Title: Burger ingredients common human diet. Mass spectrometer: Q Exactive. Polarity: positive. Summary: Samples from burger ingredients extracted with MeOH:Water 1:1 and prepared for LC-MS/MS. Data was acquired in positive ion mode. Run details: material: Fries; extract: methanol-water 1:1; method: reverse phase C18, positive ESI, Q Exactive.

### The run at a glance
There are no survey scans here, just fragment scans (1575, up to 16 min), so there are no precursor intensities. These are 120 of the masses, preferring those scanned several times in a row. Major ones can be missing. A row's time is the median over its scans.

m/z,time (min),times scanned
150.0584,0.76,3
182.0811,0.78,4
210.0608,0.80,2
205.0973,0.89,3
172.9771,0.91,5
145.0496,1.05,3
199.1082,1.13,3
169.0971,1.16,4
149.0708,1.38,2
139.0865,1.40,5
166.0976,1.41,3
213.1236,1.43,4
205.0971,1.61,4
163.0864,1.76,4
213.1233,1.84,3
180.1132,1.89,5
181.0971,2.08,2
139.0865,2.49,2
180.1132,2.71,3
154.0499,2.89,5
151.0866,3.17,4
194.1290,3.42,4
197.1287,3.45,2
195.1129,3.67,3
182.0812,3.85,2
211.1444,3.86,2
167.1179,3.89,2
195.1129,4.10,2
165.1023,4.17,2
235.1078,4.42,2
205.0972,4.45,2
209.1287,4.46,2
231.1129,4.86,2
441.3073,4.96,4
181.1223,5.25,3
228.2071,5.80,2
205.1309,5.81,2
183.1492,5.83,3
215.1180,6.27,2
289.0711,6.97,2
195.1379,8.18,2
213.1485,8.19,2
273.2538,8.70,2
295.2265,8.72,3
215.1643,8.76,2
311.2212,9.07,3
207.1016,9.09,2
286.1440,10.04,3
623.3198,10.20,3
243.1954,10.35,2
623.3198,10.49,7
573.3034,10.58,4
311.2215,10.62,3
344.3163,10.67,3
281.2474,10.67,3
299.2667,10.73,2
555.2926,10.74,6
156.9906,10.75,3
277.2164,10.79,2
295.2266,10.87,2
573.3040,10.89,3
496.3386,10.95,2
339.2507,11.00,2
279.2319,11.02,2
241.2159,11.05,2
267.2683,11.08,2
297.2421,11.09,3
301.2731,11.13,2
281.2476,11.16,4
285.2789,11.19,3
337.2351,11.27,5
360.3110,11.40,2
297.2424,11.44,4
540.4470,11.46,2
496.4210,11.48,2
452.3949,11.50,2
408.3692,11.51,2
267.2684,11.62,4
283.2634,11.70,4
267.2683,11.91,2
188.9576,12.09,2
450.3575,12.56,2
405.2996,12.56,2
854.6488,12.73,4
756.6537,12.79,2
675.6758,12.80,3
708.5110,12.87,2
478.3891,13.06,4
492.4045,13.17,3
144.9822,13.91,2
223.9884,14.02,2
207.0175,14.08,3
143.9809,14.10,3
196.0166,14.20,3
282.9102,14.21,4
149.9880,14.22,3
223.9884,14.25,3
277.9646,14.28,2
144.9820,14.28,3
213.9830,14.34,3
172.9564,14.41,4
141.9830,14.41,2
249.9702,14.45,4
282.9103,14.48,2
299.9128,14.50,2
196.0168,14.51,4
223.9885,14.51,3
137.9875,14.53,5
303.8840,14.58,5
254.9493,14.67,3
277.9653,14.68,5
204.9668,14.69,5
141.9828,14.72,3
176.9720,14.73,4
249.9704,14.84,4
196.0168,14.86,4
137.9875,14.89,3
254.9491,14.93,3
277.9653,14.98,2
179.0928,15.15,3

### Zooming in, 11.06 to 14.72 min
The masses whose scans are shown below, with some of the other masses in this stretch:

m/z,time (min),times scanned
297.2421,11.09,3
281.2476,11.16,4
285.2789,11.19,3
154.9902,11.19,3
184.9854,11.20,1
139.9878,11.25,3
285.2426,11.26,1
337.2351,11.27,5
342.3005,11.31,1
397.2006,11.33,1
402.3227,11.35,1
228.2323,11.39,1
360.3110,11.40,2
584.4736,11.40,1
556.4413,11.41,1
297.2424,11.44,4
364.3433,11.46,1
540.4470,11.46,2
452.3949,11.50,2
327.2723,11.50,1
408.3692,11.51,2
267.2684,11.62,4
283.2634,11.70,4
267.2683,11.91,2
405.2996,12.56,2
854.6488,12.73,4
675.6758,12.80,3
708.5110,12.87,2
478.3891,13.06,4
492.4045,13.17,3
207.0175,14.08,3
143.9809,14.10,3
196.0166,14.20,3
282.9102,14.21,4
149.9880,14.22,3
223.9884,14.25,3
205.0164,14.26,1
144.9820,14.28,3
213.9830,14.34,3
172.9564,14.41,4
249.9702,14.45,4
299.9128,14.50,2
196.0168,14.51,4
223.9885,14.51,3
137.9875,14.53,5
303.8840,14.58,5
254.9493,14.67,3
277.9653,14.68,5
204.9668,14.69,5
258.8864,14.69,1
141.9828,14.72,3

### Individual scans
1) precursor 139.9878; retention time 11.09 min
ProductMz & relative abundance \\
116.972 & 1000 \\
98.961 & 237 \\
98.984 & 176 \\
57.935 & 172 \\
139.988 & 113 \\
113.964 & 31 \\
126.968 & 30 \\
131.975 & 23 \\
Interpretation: Likely inorganic or metal-containing ion.

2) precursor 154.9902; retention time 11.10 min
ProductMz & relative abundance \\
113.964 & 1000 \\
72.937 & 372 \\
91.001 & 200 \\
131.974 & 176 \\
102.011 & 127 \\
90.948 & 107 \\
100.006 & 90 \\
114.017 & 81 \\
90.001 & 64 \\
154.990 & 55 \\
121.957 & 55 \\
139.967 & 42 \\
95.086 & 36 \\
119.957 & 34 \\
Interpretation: Likely iron adduct ion: FeC4H7N2O+.

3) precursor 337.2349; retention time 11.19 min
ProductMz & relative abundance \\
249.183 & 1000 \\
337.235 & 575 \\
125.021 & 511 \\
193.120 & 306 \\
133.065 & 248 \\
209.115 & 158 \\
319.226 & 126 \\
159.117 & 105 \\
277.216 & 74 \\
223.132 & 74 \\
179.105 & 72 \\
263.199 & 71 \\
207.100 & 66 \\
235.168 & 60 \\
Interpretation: Best ion formula, uncertain: C18H34NaO4+. This scan alone may not settle the call.
Peaks: 337.235 = C18H34NaO4+ precursor; 319.226 = C18H32NaO3+ (H2O lost); 277.216 = C18H29O2+; 263.199 = C15H28NaO2+ (C3H6O2 lost); 249.183 = C14H26NaO2+ (C4H8O2 lost); 235.168 = C13H24NaO2+; 223.132 = C11H20NaO3+; 209.115 = C10H18NaO3+; 207.100 = C10H16NaO3+; 193.120 = C10H18NaO2+; 179.105 = C9H16NaO2+; 159.117 = C12H15+; 133.065 = C9H9O+; 125.021 = C4H6NaO3+

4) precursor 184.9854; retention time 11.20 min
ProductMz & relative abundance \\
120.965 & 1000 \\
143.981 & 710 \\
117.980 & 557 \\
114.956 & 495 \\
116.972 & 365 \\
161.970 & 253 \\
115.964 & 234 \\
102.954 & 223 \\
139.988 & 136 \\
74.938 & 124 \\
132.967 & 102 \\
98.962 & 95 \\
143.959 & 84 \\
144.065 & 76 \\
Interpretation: Likely inorganic or metal-containing ion.

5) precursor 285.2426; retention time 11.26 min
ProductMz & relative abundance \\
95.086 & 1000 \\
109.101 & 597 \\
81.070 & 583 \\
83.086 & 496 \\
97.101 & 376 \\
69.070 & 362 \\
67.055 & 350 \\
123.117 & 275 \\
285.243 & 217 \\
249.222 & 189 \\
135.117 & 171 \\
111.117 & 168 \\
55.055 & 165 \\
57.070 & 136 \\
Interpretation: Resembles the [M+H]+ spectrum of FA 16:1 (m/z 255.2319); the precursor differs by +CH2O. Likely C17H32O3, observed as [M+H]+. Treat the relationship as a lead only.
Peaks: 285.243 = C17H33O3+ precursor; 249.222 = C17H29O+ (2 H2O lost); 135.117 = C10H15+; 123.117 = C9H15+; 111.117 = C8H15+; 109.101 = C8H13+; 97.101 = C7H13+; 95.086 = C7H11+; 83.086 = C6H11+; 81.070 = C6H9+; 69.070 = C5H9+; 67.055 = C5H7+; 57.070 = C4H9+; 55.055 = C4H7+

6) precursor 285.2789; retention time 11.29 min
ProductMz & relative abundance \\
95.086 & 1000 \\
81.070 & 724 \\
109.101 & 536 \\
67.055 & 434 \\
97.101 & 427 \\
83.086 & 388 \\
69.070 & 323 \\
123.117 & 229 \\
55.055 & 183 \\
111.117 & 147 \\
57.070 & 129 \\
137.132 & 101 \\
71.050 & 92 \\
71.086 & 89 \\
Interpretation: Ion formula C18H37O2+; adduct and structure open. Class: Fatty Acyls.
Peaks: 137.132 = C10H17+; 123.117 = C9H15+; 111.117 = C8H15+; 109.101 = C8H13+; 97.101 = C7H13+; 95.086 = C7H11+; 83.086 = C6H11+; 81.070 = C6H9+; 71.086 = C5H11+; 71.050 = C4H7O+; 69.070 = C5H9+; 67.055 = C5H7+; 57.070 = C4H9+; 55.055 = C4H7+

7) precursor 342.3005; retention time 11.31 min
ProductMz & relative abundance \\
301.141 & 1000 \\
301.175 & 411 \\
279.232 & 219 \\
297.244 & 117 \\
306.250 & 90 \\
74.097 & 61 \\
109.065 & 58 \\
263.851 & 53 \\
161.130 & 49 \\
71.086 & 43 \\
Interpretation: Best ion formula, uncertain: C20H40NO3+. This scan alone may not settle the call. Some main peaks are unassigned, so the spectrum may be mixed.

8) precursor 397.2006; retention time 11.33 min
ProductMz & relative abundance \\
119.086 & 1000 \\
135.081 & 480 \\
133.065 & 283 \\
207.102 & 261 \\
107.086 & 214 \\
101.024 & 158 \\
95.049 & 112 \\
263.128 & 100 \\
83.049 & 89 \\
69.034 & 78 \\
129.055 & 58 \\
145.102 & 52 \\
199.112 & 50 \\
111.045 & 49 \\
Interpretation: Ion C24H29O5+, likely [M+H]+ of C24H28O5; structure open.
Peaks: 263.128 = C15H19O4+; 207.102 = C12H15O3+; 199.112 = C14H15O+; 145.102 = C11H13+; 135.081 = C9H11O+; 133.065 = C9H9O+; 129.055 = C6H9O3+; 119.086 = C9H11+; 111.045 = C6H7O2+; 107.086 = C8H11+; 101.024 = C4H5O3+; 95.049 = C6H7O+; 83.049 = C5H7O+; 69.034 = C4H5O+

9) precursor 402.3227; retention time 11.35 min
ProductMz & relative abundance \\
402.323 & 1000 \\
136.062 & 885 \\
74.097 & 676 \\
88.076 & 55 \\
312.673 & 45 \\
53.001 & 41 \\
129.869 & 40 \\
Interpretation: Ion C23H40N5O+, likely [M+H]+ of C23H39N5O; structure open.
Peaks: 402.323 = C23H40N5O+ precursor; 136.062 = C5H6N5+; 88.076 = C4H10NO+; 74.097 = C4H12N+; 53.001 = C3HO+

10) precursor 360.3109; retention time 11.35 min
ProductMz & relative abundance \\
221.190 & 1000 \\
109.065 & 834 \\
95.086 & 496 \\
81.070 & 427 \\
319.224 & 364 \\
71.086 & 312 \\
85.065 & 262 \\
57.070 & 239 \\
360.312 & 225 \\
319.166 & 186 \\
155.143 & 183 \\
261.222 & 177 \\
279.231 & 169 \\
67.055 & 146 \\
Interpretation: Best ion formula, uncertain: C20H42NO4+. Another ion of the same compound would help confirm this.
Peaks: 360.312 = C20H42NO4+ precursor; 261.222 = C18H29O+; 155.143 = C10H19O+; 109.065 = C7H9O+; 95.086 = C7H11+; 85.065 = C5H9O+; 81.070 = C6H9+; 71.086 = C5H11+; 67.055 = C5H7+; 57.070 = C4H9+

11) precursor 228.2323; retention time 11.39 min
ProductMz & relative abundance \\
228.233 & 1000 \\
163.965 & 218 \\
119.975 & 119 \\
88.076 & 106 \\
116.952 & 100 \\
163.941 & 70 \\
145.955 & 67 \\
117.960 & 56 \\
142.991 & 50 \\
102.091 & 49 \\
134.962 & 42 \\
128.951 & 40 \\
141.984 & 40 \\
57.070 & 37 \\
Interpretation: Ion formula C14H30NO+; adduct and structure open.

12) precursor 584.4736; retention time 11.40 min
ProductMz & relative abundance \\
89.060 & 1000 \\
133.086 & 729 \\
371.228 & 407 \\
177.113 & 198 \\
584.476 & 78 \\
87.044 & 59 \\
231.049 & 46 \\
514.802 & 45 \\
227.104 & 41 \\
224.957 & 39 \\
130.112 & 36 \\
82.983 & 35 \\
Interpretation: [M+NH4]+ of C30H62O9; a weak lead is CCCCCCCCCCCCCCOCCOCCOCCOCCOCCOCCOCCOCCO or something close to it.
Peaks: 584.476 = C30H66NO9+ precursor; 371.228 = C16H35O9+; 177.113 = C8H17O4+; 133.086 = C6H13O3+; 89.060 = C4H9O2+; 87.044 = C4H7O2+

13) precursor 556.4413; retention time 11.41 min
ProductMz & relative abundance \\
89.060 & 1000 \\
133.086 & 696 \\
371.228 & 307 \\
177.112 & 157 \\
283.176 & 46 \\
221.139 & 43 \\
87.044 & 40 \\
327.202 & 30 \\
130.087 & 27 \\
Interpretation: [M+NH4]+ of C28H58O9; probably Octaethylene glycol monododecyl ether, CCCCCCCCCCCCOCCOCCOCCOCCOCCOCCOCCOCCO or a near isomer. Class: Organooxygen compounds.
Peaks: 371.228 = C16H35O9+; 283.176 = C12H27O7+; 221.139 = C10H21O5+; 177.112 = C8H17O4+; 133.086 = C6H13O3+; 89.060 = C4H9O2+; 87.044 = C4H7O2+

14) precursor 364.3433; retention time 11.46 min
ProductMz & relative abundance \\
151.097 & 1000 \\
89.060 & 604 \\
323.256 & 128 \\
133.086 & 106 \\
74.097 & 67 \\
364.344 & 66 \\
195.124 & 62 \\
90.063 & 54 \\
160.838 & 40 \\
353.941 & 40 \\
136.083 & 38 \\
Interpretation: Ion C20H46NO4+, likely [M+NH4]+ of C20H42O4; structure open.
Peaks: 364.344 = C20H46NO4+ precursor; 151.097 = C6H15O4+
Ranked candidates for C20H42O4 [M+NH4]+: 2-[2-(2-tetradecoxyethoxy)ethoxy]ethanol, CCCCCCCCCCCCCCOCCOCCOCCO 0.51; 2-[2-(2-tetradecan-2-yloxyethoxy)ethoxy]ethanol, CCCCCCCCCCCCC(C)OCCOCCOCCO 0.05; other 0.44

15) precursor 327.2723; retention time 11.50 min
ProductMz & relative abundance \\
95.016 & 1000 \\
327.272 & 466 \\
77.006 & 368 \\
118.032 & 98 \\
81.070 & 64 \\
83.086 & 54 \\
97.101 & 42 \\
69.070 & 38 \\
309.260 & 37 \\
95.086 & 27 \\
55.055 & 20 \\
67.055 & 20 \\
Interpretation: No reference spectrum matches. Formula: undetermined. Small ions: 83.086 C6H11+, 81.070 C6H9+.

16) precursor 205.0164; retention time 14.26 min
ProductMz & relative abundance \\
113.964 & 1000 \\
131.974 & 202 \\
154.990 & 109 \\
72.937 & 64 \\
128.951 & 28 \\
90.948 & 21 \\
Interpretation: Likely inorganic or metal-containing ion.

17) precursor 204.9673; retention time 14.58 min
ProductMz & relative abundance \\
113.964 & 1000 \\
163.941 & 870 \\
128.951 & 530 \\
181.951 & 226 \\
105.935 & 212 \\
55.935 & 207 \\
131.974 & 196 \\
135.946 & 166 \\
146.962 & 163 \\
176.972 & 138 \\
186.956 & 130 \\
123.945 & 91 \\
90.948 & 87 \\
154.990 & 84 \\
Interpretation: Likely inorganic or metal-containing ion.

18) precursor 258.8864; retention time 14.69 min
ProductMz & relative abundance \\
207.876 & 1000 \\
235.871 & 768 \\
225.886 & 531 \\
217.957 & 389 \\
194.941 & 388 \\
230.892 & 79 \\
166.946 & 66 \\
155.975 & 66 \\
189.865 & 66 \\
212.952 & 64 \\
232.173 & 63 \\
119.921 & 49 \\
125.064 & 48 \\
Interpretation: Likely iron adduct ion: Fe2C4H5NO5+.

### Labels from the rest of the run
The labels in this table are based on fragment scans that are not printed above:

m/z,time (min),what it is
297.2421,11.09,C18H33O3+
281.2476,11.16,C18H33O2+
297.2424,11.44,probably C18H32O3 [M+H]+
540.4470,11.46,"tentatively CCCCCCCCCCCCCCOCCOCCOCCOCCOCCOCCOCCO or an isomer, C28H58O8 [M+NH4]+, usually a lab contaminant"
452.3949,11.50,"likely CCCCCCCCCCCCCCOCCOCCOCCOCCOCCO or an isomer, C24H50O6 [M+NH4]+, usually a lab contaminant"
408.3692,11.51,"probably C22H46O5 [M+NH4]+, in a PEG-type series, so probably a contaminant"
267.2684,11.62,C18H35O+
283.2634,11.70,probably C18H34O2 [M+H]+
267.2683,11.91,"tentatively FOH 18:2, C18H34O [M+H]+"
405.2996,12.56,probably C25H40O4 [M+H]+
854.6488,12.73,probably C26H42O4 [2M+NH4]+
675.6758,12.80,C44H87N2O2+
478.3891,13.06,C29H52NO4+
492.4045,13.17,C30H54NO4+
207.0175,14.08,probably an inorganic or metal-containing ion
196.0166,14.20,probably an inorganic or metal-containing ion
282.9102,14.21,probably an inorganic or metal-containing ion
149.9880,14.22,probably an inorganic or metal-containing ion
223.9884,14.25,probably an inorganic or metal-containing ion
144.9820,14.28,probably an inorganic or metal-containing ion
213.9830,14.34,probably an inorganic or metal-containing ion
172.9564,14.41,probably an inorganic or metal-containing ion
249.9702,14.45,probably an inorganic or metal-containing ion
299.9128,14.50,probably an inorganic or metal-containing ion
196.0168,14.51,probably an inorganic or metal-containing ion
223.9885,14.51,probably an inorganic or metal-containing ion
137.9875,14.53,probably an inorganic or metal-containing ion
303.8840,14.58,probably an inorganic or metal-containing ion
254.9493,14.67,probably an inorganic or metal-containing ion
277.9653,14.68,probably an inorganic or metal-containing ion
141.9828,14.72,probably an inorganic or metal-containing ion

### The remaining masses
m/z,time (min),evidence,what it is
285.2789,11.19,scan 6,C18H37O2+
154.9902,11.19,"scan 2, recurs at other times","probably an iron adduct ion (perhaps background, or a peak's tail)"
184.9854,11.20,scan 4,probably an inorganic or metal-containing ion
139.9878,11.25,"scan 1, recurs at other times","probably an inorganic or metal-containing ion (perhaps background, or a peak's tail)"
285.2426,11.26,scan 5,probably C17H32O3 [M+H]+
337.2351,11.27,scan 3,tentatively C18H34NaO4+
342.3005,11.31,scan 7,tentatively C20H40NO3+ (the spectrum may be mixed)
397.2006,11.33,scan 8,probably C24H28O5 [M+H]+
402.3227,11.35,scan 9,probably C23H39N5O [M+H]+
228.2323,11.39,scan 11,probably C14H30NO+
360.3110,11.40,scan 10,tentatively C20H42NO4+
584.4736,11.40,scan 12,"tentatively CCCCCCCCCCCCCCOCCOCCOCCOCCOCCOCCOCCOCCO or an isomer, C30H62O9 [M+NH4]+, usually a lab contaminant"
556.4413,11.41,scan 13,"likely Octaethylene glycol monododecyl ether or an isomer, C28H58O9 [M+NH4]+, usually a lab contaminant"
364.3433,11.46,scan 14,"probably C20H42O4 [M+NH4]+, in a PEG-type series, so probably a contaminant"
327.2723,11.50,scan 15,unassigned
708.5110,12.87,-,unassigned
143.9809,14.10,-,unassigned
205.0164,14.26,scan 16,probably an inorganic or metal-containing ion
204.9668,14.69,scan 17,probably an inorganic or metal-containing ion
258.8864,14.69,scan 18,probably an iron adduct ion